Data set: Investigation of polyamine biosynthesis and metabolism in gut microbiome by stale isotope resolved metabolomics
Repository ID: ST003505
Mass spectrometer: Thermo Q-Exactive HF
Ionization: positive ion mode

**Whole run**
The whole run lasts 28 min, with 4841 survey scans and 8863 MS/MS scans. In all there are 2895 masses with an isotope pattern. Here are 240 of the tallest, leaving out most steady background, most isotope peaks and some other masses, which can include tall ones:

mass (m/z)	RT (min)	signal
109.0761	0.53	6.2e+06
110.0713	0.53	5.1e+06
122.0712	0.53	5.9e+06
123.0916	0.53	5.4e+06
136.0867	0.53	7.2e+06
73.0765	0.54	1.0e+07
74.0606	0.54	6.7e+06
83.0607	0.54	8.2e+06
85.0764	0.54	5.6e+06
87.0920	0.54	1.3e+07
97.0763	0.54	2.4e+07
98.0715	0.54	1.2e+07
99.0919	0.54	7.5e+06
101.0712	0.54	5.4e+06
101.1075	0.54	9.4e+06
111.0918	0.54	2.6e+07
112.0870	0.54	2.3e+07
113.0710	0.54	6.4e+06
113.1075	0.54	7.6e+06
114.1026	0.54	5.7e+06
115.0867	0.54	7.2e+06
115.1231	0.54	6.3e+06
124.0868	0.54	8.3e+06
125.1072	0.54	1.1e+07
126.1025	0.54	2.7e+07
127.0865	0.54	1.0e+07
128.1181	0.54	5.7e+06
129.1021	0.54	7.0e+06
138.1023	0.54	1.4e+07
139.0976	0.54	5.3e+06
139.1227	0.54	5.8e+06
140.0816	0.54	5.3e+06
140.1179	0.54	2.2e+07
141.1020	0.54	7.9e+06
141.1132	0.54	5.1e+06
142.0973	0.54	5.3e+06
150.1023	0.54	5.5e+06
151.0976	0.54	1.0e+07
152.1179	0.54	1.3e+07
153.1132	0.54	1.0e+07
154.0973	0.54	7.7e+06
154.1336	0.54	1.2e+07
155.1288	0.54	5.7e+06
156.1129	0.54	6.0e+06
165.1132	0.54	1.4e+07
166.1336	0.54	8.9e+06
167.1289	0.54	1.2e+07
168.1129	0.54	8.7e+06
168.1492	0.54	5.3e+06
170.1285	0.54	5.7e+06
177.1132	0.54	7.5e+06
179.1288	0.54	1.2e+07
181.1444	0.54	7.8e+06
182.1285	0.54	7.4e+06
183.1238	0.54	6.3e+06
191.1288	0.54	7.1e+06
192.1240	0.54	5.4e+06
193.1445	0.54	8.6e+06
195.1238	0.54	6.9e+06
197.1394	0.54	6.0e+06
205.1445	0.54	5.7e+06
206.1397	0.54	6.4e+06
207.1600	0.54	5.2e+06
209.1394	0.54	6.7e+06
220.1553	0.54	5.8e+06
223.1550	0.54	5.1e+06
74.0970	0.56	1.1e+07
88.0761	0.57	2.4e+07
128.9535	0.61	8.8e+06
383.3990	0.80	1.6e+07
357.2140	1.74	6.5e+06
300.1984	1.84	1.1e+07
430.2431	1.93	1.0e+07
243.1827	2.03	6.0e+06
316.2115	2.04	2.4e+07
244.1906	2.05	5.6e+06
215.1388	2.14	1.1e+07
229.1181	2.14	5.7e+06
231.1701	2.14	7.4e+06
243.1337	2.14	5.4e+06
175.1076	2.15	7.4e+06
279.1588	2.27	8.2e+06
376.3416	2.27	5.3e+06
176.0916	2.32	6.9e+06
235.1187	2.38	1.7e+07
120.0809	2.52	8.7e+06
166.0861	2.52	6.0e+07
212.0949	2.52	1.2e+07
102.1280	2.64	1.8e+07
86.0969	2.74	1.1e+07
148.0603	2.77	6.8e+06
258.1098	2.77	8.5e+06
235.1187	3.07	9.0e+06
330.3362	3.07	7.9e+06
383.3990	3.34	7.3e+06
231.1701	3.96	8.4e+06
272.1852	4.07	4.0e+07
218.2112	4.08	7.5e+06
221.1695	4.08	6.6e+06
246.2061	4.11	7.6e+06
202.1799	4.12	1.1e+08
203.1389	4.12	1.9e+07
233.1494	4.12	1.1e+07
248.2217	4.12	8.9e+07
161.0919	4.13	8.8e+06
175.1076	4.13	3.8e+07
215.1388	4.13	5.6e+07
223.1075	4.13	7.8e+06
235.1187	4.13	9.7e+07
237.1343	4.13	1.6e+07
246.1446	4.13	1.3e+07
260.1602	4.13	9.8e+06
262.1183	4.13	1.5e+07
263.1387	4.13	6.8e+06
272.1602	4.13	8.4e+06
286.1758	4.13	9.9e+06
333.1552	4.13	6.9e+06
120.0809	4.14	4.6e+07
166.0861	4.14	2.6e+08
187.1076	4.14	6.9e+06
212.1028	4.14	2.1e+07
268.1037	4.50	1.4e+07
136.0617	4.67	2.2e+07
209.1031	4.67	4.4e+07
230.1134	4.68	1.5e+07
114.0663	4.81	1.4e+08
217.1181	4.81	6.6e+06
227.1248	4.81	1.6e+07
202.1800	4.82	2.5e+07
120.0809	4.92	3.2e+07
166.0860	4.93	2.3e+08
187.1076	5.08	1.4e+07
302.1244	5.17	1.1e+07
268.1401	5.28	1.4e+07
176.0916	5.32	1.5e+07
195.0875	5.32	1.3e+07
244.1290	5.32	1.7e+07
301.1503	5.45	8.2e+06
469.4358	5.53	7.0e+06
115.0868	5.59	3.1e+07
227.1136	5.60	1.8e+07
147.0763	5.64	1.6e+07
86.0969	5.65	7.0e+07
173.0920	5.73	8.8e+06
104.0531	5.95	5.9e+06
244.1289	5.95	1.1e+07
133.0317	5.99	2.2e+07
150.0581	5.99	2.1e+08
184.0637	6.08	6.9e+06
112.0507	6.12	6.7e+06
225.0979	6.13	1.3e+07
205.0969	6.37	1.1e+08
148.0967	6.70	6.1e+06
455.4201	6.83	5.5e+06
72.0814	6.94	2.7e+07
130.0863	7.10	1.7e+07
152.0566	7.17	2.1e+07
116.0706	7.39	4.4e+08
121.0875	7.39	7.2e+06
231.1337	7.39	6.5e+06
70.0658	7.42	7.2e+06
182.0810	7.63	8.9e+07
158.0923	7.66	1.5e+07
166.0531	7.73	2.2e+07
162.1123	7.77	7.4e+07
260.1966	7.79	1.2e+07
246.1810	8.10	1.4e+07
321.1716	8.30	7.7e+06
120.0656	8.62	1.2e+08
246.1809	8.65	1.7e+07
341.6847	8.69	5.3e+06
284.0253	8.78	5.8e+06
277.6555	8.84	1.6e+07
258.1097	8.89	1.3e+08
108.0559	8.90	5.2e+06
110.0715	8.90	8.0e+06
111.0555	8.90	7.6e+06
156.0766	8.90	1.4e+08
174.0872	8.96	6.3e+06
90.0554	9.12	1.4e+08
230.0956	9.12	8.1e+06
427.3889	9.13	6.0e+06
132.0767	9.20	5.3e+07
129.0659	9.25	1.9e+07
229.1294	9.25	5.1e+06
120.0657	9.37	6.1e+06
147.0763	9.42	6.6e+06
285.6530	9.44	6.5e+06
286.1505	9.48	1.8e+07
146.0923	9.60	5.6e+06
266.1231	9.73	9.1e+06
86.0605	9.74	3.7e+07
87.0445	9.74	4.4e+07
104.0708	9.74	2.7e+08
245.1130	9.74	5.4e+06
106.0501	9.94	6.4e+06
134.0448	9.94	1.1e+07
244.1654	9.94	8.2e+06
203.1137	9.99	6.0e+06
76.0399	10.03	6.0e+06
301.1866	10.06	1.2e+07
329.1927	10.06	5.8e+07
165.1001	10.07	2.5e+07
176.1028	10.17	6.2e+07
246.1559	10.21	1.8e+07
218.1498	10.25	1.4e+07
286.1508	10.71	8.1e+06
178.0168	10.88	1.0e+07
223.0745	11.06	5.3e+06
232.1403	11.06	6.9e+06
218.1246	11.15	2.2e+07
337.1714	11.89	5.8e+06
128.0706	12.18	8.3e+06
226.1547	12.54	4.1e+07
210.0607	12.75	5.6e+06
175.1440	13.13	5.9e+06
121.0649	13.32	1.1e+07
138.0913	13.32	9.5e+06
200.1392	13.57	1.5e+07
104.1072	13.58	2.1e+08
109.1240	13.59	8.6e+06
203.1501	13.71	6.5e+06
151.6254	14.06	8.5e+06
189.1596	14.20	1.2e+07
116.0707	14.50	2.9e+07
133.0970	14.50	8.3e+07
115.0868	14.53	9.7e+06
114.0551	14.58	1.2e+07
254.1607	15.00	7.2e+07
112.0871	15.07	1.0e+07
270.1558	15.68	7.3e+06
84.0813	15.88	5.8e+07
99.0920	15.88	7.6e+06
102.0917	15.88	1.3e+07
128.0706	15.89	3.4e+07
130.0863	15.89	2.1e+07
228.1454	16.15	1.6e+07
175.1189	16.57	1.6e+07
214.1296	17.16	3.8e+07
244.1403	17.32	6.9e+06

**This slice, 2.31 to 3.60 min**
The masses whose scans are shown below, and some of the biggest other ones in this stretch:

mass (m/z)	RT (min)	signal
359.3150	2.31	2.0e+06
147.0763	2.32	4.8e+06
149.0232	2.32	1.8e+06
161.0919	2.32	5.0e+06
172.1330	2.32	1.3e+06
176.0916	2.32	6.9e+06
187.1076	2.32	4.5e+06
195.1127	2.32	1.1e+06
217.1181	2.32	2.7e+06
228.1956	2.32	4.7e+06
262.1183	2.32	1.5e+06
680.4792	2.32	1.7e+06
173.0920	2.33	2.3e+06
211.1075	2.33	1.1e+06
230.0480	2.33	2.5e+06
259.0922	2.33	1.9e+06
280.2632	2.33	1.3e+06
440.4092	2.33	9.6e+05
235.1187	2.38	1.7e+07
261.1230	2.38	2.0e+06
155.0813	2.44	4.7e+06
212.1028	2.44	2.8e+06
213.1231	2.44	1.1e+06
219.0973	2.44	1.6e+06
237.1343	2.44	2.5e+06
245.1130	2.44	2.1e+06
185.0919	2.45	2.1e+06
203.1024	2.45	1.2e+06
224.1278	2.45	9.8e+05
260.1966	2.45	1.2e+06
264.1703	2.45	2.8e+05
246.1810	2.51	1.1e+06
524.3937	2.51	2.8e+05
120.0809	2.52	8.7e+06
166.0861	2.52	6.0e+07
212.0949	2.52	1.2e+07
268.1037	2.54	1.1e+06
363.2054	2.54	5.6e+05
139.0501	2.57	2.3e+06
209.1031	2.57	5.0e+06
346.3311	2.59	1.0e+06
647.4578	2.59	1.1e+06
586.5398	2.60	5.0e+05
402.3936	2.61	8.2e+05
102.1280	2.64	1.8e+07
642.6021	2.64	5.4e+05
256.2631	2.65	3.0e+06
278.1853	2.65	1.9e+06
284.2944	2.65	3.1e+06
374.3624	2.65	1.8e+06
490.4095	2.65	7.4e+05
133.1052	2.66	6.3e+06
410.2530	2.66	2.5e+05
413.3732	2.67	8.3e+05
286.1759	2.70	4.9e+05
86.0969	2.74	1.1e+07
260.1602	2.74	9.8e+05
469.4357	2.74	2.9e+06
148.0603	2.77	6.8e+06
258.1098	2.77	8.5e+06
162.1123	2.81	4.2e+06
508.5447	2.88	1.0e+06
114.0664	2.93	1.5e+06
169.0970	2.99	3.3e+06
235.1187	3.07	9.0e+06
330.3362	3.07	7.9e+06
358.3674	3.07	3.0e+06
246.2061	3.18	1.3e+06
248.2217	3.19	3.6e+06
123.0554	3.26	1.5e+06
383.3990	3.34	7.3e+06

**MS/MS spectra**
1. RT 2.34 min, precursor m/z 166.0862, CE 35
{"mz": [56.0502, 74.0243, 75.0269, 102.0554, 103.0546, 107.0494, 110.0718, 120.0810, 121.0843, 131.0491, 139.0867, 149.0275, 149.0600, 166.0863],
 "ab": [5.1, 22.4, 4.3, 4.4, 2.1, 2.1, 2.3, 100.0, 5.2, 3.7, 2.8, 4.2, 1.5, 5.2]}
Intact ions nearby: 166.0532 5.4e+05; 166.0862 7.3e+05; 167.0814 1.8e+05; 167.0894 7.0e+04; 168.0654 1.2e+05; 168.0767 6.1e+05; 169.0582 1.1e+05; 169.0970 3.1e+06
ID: Ion formula C9H12NO2+; adduct and structure open. Class: Carboxylic acids and derivatives.
Annotated peaks:
  166.0863 = C9H12NO2+ (precursor)
  120.0810 = C8H10N+ (CH2O2 lost)
  102.0554 = C4H8NO2+ (C5H4 lost)
  74.0243 = C2H4NO2+ (C7H8 lost)
  56.0502 = C3H6N+

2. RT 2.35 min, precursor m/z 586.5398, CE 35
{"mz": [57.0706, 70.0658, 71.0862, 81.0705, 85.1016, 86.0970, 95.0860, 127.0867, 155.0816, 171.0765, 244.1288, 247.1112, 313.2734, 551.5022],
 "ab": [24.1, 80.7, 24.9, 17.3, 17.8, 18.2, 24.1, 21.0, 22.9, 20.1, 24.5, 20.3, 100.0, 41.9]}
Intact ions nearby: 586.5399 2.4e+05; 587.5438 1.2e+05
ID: Ion formula C35H72NO5+; adduct and structure open.
Annotated peaks:
  313.2734 = C19H37O3+
  95.0860 = C7H11+
  85.1016 = C6H13+
  81.0705 = C6H9+
  71.0862 = C5H11+
  57.0706 = C4H9+

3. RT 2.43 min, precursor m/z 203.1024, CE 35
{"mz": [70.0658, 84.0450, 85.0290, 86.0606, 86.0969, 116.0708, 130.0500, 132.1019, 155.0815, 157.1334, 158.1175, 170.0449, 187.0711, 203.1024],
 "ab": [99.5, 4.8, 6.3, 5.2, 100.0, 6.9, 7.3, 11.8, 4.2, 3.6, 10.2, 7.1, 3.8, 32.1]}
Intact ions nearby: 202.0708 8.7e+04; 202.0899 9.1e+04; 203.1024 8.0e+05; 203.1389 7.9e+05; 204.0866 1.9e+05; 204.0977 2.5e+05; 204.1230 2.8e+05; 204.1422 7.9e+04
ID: C8H15N2O4+; most likely C8H14N2O4 as [M+H]+. No structure assigned. Class: Carboxylic acids and derivatives.
Annotated peaks:
  203.1024 = C8H15N2O4+ (precursor)
  155.0815 = C7H11N2O2+ (CH4O2 lost)
  132.1019 = C6H14NO2+ (C2HNO2 lost)
  130.0500 = C5H8NO3+ (C3H7NO lost)
  116.0708 = C5H10NO2+ (C3H5NO2 lost)
  86.0969 = C5H12N+
  86.0606 = C4H8NO+
  85.0290 = C4H5O2+
  84.0450 = C4H6NO+
  70.0658 = C4H8N+

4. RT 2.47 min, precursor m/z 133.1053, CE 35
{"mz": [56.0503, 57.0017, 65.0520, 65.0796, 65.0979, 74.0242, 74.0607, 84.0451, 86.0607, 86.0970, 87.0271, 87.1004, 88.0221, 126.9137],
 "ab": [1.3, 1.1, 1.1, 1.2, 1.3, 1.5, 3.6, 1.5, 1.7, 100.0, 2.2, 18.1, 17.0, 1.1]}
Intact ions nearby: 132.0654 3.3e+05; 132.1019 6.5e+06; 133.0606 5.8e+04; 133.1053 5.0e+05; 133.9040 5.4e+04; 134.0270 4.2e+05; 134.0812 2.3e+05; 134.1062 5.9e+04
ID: Tentatively Leucine, CC(C)CC(N)C(=O)O or a related isomer (C6H13NO2, [M+H]+). What was isolated is the M+1 isotope of that ion.

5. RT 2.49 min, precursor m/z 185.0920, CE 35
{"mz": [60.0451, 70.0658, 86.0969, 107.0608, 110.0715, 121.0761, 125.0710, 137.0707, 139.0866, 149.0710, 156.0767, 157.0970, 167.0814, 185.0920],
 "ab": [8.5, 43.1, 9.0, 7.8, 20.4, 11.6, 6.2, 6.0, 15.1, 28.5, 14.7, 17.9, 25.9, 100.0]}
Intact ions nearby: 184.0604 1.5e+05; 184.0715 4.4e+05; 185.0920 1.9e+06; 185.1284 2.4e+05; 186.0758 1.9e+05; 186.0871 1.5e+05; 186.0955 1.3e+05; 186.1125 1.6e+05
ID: Ion formula C8H13N2O3+; adduct and structure open. This scan alone may not settle the call.
Annotated peaks:
  185.0920 = C8H13N2O3+ (precursor)
  167.0814 = C8H11N2O2+ (H2O lost)
  157.0970 = C7H13N2O2+ (CO lost)
  149.0710 = C8H9N2O+ (2 H2O lost)
  139.0866 = C7H11N2O+ (CH2O2 lost)
  137.0707 = C7H9N2O+ (CH4O2 lost)
  125.0710 = C6H9N2O+ (C2H4O2 lost)
  121.0761 = C7H9N2+ (CH2O2 + H2O lost)
  107.0608 = C6H7N2+ (C2H6O3 lost)
  86.0969 = C5H12N+ (C3HNO3 lost)
  70.0658 = C4H8N+
  60.0451 = C2H6NO+

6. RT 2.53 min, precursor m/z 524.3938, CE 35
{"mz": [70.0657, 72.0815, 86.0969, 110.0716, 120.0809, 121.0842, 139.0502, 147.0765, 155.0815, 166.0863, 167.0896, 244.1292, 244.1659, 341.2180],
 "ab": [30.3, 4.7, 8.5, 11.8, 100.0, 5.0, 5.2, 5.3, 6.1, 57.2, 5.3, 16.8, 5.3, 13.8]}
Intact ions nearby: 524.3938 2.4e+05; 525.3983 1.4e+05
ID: By mass alone: 155.0815 C7H11N2O2+, 147.0765 C5H11N2O3+, 139.0502 C6H7N2O2+, 120.0809 C8H10N+, 110.0716 C5H8N3+, 86.0969 C5H12N+, 70.0657 C4H8N+. Often a marker: 120.0809 (phenylalanine immonium), 70.0657 (proline immonium); isomers are possible.

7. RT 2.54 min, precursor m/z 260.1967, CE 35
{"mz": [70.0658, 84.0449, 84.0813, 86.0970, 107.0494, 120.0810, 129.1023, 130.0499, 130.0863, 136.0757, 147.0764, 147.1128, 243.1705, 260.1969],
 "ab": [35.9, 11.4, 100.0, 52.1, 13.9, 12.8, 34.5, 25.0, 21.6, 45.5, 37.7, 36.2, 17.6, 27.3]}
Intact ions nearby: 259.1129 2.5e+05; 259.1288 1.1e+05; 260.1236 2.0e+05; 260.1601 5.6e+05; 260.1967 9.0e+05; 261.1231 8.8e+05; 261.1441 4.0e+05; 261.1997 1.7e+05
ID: C12H26N3O3+; most likely C12H25N3O3 as [M+H]+. No structure assigned. Class: Carboxylic acids and derivatives.
Structure candidates for C12H25N3O3 [M+H]+, most likely first:
  0.09 Lysyl-Isoleucine, CCC(C)C(NC(=O)C(N)CCCCN)C(=O)O
  0.05 isoleucyl-lysine, CCC(C)C(N)C(=O)NC(CCCCN)C(=O)O
  0.05 H-Lys-Leu-OH, CC(C)CC(NC(=O)C(N)CCCCN)C(=O)O
  0.03 6-amino-2-(2-aminohexanoylamino)hexanoic acid, CCCCC(N)C(=O)NC(CCCCN)C(=O)O
  0.78 none of these
Annotated peaks:
  260.1969 = C12H26N3O3+ (precursor)
  243.1705 = C12H23N2O3+ (NH3 lost)
  147.1128 = C6H15N2O2+
  147.0764 = C5H11N2O3+
  136.0757 = C8H10NO+
  130.0863 = C6H12NO2+
  130.0499 = C5H8NO3+
  129.1023 = C6H13N2O+
  120.0810 = C8H10N+
  107.0494 = C7H7O+
  86.0970 = C5H12N+
  84.0813 = C5H10N+
  84.0449 = C4H6NO+
  70.0658 = C4H8N+

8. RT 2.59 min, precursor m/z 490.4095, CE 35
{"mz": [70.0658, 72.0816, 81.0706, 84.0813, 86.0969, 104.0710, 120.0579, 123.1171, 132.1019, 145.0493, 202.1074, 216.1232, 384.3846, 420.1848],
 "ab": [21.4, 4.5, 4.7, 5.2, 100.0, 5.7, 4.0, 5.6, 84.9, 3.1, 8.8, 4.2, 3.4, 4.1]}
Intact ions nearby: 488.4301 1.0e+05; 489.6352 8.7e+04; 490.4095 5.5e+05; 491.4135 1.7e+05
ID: Precursor ion composition C27H56NO6+; no structure assigned.
Annotated peaks:
  216.1232 = C10H18NO4+
  202.1074 = C9H16NO4+
  123.1171 = C9H15+
  81.0706 = C6H9+

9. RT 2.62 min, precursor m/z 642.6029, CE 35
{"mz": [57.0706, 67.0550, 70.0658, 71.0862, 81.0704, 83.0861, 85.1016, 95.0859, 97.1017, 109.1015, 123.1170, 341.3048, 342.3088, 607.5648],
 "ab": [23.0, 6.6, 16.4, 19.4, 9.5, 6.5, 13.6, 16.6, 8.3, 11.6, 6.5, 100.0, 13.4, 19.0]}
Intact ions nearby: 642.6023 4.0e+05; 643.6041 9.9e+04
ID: Ion formula C39H80NO5+; adduct and structure open. Class: Glycerolipids.
Annotated peaks:
  341.3048 = C21H41O3+
  123.1170 = C9H15+
  109.1015 = C8H13+
  97.1017 = C7H13+
  95.0859 = C7H11+
  85.1016 = C6H13+
  83.0861 = C6H11+
  81.0704 = C6H9+
  71.0862 = C5H11+
  67.0550 = C5H7+
  57.0706 = C4H9+

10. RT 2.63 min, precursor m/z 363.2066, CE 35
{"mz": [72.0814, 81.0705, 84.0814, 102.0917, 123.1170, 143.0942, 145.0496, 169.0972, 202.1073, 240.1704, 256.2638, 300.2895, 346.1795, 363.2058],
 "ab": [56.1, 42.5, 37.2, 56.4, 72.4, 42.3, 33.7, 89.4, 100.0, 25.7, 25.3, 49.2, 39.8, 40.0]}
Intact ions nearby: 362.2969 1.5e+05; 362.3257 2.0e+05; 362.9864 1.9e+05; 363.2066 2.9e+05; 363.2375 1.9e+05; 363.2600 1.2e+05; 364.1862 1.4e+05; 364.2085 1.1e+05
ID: By mass alone: 169.0972 C8H13N2O2+, 123.1170 C9H15+, 102.0917 C5H12NO+, 84.0814 C5H10N+, 81.0705 C6H9+, 72.0814 C4H10N+. Often a marker: 84.0814 (lysine or pipecolate immonium); isomers are possible. The spectrum may be mixed.

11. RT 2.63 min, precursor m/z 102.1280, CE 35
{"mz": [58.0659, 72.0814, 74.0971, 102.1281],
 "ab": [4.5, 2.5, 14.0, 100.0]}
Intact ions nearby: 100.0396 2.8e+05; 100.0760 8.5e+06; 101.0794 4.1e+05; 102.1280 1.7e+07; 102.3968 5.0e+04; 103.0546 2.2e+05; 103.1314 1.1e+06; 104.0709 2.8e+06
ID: Tentatively Triethylamine, CCN(CC)CC (C6H15N, [M+H]+). Class: Organonitrogen compounds.
Structure candidates for C6H15N [M+H]+, most likely first:
  0.55 Triethylamine, CCN(CC)CC
  0.45 none of these
Annotated peaks:
  102.1281 = C6H16N+ (precursor)
  74.0971 = C4H12N+ (C2H4 lost)
  72.0814 = C4H10N+ (C2H6 lost)
  58.0659 = C3H8N+ (C3H8 lost)

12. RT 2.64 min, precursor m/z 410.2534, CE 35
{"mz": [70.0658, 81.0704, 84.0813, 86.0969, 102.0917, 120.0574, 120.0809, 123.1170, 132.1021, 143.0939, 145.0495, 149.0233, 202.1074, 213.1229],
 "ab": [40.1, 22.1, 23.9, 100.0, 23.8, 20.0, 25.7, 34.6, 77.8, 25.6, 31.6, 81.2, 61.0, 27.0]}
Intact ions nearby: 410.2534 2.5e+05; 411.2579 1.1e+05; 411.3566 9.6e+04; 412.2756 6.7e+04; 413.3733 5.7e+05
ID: Ion formula probably C22H36NO6+.
Annotated peaks:
  202.1074 = C9H16NO4+
  149.0233 = C8H5O3+
  145.0495 = C6H9O4+
  132.1021 = C6H14NO2+
  123.1170 = C9H15+
  120.0809 = C8H10N+
  120.0574 = C8H8O+•
  102.0917 = C5H12NO+
  86.0969 = C5H12N+
  84.0813 = C5H10N+
  81.0704 = C6H9+
  70.0658 = C4H8N+

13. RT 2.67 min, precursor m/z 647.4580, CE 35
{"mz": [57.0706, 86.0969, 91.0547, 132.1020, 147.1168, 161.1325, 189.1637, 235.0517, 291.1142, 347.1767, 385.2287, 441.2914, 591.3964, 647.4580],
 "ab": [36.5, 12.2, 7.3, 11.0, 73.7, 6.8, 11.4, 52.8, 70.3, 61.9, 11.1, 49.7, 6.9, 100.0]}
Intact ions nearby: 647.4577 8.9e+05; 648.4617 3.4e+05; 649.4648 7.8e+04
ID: By mass alone: 161.1325 C12H17+, 147.1168 C11H15+, 132.1020 C6H14NO2+, 91.0547 C7H7+, 86.0969 C5H12N+. Often a marker: 86.0969 (leucine or isoleucine immonium); isomers are possible.

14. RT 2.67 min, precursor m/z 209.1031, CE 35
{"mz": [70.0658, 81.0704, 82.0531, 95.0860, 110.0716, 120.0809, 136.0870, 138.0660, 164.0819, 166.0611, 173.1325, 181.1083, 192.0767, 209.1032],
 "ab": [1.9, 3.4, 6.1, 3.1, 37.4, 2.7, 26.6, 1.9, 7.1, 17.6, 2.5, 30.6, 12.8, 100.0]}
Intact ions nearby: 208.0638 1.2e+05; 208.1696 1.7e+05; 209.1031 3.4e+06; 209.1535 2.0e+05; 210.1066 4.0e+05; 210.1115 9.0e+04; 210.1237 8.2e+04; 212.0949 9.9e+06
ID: Ion formula C9H13N4O2+; adduct and structure open.
Annotated peaks:
  209.1032 = C9H13N4O2+ (precursor)
  192.0767 = C9H10N3O2+ (NH3 lost)
  181.1083 = C8H13N4O+ (CO lost)
  166.0611 = C7H8N3O2+ (C2H5N lost)
  164.0819 = C8H10N3O+ (CH3NO lost)
  138.0660 = C6H8N3O+ (C3H5NO lost)
  136.0870 = C7H10N3+ (C2H3NO2 lost)
  120.0809 = C8H10N+ (CH3N3O2 lost)
  110.0716 = C5H8N3+ (C4H5NO2 lost)
  95.0860 = C7H11+
  81.0704 = C6H9+
  70.0658 = C4H8N+

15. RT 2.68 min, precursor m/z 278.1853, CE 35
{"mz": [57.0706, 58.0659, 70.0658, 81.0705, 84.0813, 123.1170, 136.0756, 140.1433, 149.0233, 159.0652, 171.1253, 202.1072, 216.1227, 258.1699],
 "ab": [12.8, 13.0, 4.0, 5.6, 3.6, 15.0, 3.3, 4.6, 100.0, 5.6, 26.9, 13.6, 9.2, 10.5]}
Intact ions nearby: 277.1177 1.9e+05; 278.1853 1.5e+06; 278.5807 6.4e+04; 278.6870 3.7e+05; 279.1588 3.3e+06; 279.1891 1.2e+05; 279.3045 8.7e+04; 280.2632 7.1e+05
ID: By mass alone: 123.1170 C9H15+, 81.0705 C6H9+.

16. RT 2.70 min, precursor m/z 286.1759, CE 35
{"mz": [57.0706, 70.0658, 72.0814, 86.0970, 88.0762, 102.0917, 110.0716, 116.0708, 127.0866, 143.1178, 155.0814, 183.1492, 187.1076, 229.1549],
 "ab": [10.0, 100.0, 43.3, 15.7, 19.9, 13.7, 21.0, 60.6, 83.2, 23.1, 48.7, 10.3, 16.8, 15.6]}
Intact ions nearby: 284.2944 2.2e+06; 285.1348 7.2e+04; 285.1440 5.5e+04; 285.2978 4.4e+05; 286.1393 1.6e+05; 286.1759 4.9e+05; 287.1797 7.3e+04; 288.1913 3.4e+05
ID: C13H24N3O4+; most likely C13H23N3O4 as [M+H]+. No structure assigned.
Annotated peaks:
  229.1549 = C11H21N2O3+ (C2H3NO lost)
  187.1076 = C8H15N2O3+ (C5H9NO lost)
  183.1492 = C10H19N2O+
  155.0814 = C7H11N2O2+
  143.1178 = C7H15N2O+
  127.0866 = C6H11N2O+
  116.0708 = C5H10NO2+
  110.0716 = C5H8N3+
  102.0917 = C5H12NO+
  88.0762 = C4H10NO+
  86.0970 = C5H12N+
  72.0814 = C4H10N+
  70.0658 = C4H8N+
  57.0706 = C4H9+

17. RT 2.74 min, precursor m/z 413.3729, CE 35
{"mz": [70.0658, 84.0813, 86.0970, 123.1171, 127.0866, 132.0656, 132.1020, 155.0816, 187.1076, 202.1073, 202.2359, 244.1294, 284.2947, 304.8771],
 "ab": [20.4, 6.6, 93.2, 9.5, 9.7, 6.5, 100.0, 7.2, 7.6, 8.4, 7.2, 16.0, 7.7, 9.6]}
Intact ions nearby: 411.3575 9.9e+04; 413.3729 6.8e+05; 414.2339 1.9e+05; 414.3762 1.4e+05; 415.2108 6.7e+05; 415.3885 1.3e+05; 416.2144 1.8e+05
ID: Ion formula probably C24H49N2O3+. Class: Carboxylic acids and derivatives.
Annotated peaks:
  284.2947 = C18H38NO+
  187.1076 = C8H15N2O3+
  155.0816 = C7H11N2O2+
  132.1020 = C6H14NO2+
  132.0656 = C5H10NO3+
  127.0866 = C6H11N2O+
  123.1171 = C9H15+
  86.0970 = C5H12N+
  84.0813 = C5H10N+
  70.0658 = C4H8N+

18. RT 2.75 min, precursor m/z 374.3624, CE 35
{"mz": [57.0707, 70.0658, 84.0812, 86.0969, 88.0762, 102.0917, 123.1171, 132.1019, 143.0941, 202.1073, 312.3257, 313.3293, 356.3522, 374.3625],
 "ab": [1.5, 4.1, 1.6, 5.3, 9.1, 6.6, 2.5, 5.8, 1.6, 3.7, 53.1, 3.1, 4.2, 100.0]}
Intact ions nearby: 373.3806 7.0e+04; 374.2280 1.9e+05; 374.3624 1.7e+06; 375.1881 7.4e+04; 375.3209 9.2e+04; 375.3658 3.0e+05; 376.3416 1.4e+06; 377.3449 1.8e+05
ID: C22H48NO3+; most likely C22H47NO3 as [M+H]+. No structure assigned.

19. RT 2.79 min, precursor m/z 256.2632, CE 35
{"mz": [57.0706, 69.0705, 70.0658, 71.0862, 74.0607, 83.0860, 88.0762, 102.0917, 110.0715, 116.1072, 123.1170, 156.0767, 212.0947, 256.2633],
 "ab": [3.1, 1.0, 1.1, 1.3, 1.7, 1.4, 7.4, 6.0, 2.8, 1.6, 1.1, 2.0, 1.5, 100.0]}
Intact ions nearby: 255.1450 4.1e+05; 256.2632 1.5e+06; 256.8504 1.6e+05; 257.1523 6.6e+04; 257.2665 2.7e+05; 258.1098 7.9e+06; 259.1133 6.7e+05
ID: Ion formula C16H34NO+; adduct and structure open. Class: Fatty Acyls. May be an in-source fragment.
Annotated peaks:
  256.2633 = C16H34NO+ (precursor)
  123.1170 = C9H15+
  116.1072 = C6H14NO+
  102.0917 = C5H12NO+
  88.0762 = C4H10NO+
  83.0860 = C6H11+
  74.0607 = C3H8NO+
  71.0862 = C5H11+
  70.0658 = C4H8N+
  69.0705 = C5H9+
  57.0706 = C4H9+

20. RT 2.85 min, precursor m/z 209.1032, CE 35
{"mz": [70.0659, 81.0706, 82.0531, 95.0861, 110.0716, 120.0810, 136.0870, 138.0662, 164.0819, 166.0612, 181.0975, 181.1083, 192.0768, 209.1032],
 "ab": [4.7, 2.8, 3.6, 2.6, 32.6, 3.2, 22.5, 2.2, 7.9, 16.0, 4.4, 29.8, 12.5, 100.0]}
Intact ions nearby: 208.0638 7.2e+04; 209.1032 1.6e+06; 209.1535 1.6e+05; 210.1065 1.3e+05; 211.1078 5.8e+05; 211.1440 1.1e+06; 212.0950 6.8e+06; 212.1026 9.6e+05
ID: Ion formula C9H13N4O2+; adduct and structure open.
Annotated peaks:
  209.1032 = C9H13N4O2+ (precursor)
  192.0768 = C9H10N3O2+ (NH3 lost)
  181.1083 = C8H13N4O+ (CO lost)
  166.0612 = C7H8N3O2+ (C2H5N lost)
  164.0819 = C8H10N3O+ (CH3NO lost)
  138.0662 = C6H8N3O+ (C3H5NO lost)
  136.0870 = C7H10N3+ (C2H3NO2 lost)
  120.0810 = C8H10N+ (CH3N3O2 lost)
  110.0716 = C5H8N3+ (C4H5NO2 lost)
  95.0861 = C7H11+
  81.0706 = C6H9+
  70.0659 = C4H8N+

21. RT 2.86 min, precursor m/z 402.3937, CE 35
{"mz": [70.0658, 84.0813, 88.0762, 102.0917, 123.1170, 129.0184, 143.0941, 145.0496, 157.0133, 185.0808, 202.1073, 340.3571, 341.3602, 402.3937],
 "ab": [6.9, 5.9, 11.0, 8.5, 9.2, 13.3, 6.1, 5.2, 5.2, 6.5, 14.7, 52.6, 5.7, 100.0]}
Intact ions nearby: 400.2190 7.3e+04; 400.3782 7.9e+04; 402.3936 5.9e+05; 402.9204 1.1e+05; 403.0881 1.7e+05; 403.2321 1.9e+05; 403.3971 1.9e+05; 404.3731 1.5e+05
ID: C24H52NO3+; most likely C24H51NO3 as [M+H]+. No structure assigned.
Structure candidates for C24H51NO3 [M+H]+, most likely first:
  0.29 2-[2-(2-hydroxyethoxy)ethyl-octadecylamino]ethanol, CCCCCCCCCCCCCCCCCCN(CCO)CCOCCO
  0.71 none of these
Annotated peaks:
  402.3937 = C24H52NO3+ (precursor)
  340.3571 = C22H46NO+ (C2H6O2 lost)
  123.1170 = C9H15+
  102.0917 = C5H12NO+
  88.0762 = C4H10NO+
  84.0813 = C5H10N+
  70.0658 = C4H8N+

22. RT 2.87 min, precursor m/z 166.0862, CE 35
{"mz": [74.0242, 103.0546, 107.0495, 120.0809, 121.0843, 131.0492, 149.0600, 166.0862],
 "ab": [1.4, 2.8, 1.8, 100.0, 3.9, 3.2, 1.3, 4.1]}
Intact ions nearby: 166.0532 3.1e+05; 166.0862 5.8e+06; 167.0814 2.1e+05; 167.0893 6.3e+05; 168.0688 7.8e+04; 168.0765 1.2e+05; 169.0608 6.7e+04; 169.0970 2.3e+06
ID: Level 2: Phenylalanine | C9H11NO2 | [M+H]+ | NC(Cc1ccccc1)C(=O)O.
Annotated peaks:
  166.0862 = C9H12NO2+ (precursor)
  149.0600 = C9H9O2+ (NH3 lost)
  131.0492 = C9H7O+ (H2O + NH3 lost)
  120.0809 = C8H10N+ (CH2O2 lost)
  107.0495 = C7H7O+ (C2H5NO lost)
  103.0546 = C8H7+ (CH5NO2 lost)

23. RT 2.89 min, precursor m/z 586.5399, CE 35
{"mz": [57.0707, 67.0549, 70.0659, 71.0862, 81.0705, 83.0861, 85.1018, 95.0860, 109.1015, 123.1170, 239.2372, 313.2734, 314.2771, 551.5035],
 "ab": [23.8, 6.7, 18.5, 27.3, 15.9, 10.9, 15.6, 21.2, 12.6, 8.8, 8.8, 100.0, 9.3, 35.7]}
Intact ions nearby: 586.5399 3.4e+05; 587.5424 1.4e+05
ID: Ion formula C35H72NO5+; adduct and structure open. Class: Glycerolipids.
Annotated peaks:
  551.5035 = C35H67O4+ (H2O + NH3 lost)
  313.2734 = C19H37O3+
  239.2372 = C16H31O+
  123.1170 = C9H15+
  109.1015 = C8H13+
  95.0860 = C7H11+
  85.1018 = C6H13+
  83.0861 = C6H11+
  81.0705 = C6H9+
  71.0862 = C5H11+
  67.0549 = C5H7+
  57.0707 = C4H9+

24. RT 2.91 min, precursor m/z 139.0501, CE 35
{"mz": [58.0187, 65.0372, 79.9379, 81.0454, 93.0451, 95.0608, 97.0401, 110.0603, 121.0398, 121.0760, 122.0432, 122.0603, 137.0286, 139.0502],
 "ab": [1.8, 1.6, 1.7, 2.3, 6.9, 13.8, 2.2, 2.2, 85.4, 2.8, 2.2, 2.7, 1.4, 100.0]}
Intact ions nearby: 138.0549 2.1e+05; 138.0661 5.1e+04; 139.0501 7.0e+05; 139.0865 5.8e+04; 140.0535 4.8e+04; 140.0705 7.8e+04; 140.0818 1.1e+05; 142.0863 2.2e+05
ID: C6H6N2O2, seen as [M+H]+. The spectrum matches Urocanic acid, O=C(O)C=Cc1c[nH]cn1 (MSI level 2). Compound class: Organoheterocyclic compounds > Azoles.
Annotated peaks:
  139.0502 = C6H7N2O2+ (precursor)
  121.0398 = C6H5N2O+ (H2O lost)
  97.0401 = C4H5N2O+ (C2H2O lost)
  95.0608 = C5H7N2+ (CO2 lost)
  93.0451 = C5H5N2+ (CH2O2 lost)

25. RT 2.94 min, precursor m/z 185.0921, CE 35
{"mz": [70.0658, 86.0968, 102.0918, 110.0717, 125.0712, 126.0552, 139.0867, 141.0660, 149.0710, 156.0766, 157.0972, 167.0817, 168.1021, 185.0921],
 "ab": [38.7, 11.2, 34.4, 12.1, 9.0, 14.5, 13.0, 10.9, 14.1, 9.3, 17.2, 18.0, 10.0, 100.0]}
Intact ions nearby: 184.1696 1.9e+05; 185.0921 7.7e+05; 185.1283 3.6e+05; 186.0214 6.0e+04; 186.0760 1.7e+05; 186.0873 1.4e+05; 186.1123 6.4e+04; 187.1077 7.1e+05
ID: Ion formula C8H13N2O3+; adduct and structure open.
Annotated peaks:
  185.0921 = C8H13N2O3+ (precursor)
  167.0817 = C8H11N2O2+ (H2O lost)
  157.0972 = C7H13N2O2+ (CO lost)
  149.0710 = C8H9N2O+ (2 H2O lost)
  141.0660 = C6H9N2O2+ (C2H4O lost)
  139.0867 = C7H11N2O+ (CH2O2 lost)
  126.0552 = C6H8NO2+ (C2H5NO lost)
  125.0712 = C6H9N2O+ (C2H4O2 lost)
  102.0918 = C5H12NO+ (C3HNO2 lost)
  86.0968 = C5H12N+ (C3HNO3 lost)
  70.0658 = C4H8N+

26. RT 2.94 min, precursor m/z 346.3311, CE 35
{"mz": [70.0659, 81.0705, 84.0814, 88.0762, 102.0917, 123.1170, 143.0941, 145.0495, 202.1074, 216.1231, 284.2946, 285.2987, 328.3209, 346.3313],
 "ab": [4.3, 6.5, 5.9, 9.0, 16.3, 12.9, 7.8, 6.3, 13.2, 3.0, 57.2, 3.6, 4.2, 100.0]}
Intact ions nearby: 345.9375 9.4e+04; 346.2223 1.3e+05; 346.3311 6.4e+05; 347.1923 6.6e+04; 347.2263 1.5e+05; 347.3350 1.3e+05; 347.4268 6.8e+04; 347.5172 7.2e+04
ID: Ion formula C20H44NO3+; adduct and structure open.
Structure candidates, most likely first:
  0.25 2-[2-(2-hydroxyethoxy)ethyl-tetradecylamino]ethanol, CCCCCCCCCCCCCCN(CCO)CCOCCO as [M+H]+
  0.03 Glycol stearate, CCCCCCCCCCCCCCCCCC(=O)OCCO as [M+NH4]+
  0.72 none of these
Annotated peaks:
  346.3313 = C20H44NO3+ (precursor)
  328.3209 = C20H42NO2+ (H2O lost)
  284.2946 = C18H38NO+ (C2H6O2 lost)
  123.1170 = C9H15+
  102.0917 = C5H12NO+
  88.0762 = C4H10NO+
  84.0814 = C5H10N+
  81.0705 = C6H9+
  70.0659 = C4H8N+

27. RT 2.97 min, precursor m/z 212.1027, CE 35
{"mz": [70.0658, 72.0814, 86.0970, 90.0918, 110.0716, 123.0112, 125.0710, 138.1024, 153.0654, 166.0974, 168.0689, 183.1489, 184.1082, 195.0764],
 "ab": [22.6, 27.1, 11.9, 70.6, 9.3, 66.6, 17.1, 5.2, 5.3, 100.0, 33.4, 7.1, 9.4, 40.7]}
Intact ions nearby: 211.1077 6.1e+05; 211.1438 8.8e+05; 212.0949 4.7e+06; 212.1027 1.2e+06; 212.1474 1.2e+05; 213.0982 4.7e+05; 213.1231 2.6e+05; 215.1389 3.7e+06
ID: Precursor loses NH3 to 195.0764, CH2O2 to 166.0974. By mass alone: 166.0974 C8H12N3O+, 138.1024 C7H12N3+, 125.0710 C6H9N2O+, 110.0716 C5H8N3+, 90.0918 C4H12NO+, 86.0970 C5H12N+, 72.0814 C4H10N+, 70.0658 C4H8N+. Often a marker: 70.0658 (proline immonium); isomers are possible. The spectrum may be mixed.

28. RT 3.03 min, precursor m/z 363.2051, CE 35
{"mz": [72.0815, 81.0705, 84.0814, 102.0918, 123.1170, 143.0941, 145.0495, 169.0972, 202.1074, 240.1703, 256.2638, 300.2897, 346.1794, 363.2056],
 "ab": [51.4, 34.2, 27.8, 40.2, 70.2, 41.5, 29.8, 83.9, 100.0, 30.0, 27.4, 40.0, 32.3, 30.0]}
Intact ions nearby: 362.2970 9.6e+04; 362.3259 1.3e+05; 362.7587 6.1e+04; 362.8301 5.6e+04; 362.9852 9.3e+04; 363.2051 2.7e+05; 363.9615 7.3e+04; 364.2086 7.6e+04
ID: Precursor loses NH3 to 346.1794. By mass alone: 169.0972 C8H13N2O2+, 123.1170 C9H15+, 102.0918 C5H12NO+, 84.0814 C5H10N+, 81.0705 C6H9+, 72.0815 C4H10N+. Often a marker: 84.0814 (lysine or pipecolate immonium); isomers are possible. Tentative formulas, best first: C15H31N4O4S+ 0.24. The spectrum may be mixed.

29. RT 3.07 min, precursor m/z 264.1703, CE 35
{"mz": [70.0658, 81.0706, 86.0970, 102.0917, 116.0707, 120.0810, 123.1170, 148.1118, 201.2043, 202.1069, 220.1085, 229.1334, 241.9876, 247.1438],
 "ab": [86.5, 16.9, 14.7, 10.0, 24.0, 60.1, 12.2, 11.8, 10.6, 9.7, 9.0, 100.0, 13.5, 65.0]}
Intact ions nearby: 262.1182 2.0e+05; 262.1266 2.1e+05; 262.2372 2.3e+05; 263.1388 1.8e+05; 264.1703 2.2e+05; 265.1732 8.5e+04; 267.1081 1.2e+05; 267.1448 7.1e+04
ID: Precursor loses NH3 to 247.1438, H2O + NH3 to 229.1334. By mass alone: 123.1170 C9H15+, 120.0810 C8H10N+, 116.0707 C5H10NO2+, 102.0917 C5H12NO+, 86.0970 C5H12N+, 81.0706 C6H9+, 70.0658 C4H8N+. Often a marker: 120.0810 (phenylalanine immonium), 70.0658 (proline immonium); isomers are possible.

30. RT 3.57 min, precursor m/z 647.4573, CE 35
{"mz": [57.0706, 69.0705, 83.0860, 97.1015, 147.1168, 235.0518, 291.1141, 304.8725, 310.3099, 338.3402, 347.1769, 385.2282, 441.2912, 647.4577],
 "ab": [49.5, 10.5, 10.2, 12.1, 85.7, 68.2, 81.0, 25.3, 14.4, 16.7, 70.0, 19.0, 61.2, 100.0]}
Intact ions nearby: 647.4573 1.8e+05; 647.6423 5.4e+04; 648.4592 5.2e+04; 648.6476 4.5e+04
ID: C42H64O3P+; most likely C42H63O3P as [M+H]+. No structure assigned. Class: Benzene and substituted derivatives.
Annotated peaks:
  647.4577 = C42H64O3P+ (precursor)
  347.1769 = C20H28O3P+
  291.1141 = C16H20O3P+
  235.0518 = C12H12O3P+
  147.1168 = C11H15+
  97.1015 = C7H13+
  83.0860 = C6H11+
  69.0705 = C5H9+
  57.0706 = C4H9+

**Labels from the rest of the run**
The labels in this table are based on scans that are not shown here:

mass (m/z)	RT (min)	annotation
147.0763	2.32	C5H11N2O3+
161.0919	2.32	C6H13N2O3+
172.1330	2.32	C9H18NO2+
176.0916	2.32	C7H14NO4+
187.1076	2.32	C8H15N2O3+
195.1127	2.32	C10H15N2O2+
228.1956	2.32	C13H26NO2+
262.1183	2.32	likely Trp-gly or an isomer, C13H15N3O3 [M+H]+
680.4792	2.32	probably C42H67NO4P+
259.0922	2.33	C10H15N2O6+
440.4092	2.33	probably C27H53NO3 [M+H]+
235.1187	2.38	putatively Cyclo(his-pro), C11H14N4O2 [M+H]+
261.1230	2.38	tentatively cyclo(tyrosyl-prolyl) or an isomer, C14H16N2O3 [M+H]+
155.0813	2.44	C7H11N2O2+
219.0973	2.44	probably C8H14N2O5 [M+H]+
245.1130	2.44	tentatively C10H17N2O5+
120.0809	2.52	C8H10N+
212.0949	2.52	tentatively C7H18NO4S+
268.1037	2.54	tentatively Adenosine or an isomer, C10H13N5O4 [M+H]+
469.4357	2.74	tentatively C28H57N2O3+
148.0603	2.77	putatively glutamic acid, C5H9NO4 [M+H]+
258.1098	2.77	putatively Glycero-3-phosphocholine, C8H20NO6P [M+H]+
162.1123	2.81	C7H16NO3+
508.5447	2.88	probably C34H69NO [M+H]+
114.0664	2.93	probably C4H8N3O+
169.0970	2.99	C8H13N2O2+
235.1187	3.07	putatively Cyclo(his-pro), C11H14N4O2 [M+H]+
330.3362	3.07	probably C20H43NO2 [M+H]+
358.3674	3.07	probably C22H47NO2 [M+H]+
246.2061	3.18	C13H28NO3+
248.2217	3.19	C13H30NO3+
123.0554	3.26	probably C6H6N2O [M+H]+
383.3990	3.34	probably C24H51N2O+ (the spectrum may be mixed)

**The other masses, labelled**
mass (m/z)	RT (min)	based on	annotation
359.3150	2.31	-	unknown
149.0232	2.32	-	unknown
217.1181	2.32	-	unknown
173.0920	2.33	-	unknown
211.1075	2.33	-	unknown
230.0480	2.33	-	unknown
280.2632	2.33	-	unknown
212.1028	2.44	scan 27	unknown
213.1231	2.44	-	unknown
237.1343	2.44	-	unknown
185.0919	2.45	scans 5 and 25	probably C8H13N2O3+
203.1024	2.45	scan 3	probably C8H14N2O4 [M+H]+
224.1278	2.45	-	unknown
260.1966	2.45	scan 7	probably C12H25N3O3 [M+H]+
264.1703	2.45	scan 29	unknown
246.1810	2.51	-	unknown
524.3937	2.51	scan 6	unknown
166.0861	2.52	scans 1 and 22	putatively Phenylalanine, C9H11NO2 [M+H]+
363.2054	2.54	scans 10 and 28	unknown
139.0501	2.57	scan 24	putatively Urocanic acid, C6H6N2O2 [M+H]+
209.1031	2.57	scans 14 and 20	C9H13N4O2+
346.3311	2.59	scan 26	C20H44NO3+
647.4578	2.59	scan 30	probably C42H63O3P [M+H]+
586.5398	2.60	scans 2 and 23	C35H72NO5+
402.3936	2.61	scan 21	probably C24H51NO3 [M+H]+
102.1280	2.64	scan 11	tentatively Triethylamine, C6H15N [M+H]+, usually a lab contaminant
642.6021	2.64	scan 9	C39H80NO5+
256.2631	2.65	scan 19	C16H34NO+
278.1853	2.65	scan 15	unknown
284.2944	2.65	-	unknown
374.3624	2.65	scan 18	probably C22H47NO3 [M+H]+
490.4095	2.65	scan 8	C27H56NO6+
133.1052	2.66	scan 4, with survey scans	probably an isotope peak of 132.1018
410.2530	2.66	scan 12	tentatively C22H36NO6+
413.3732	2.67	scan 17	tentatively C24H49N2O3+
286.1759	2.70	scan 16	probably C13H23N3O4 [M+H]+
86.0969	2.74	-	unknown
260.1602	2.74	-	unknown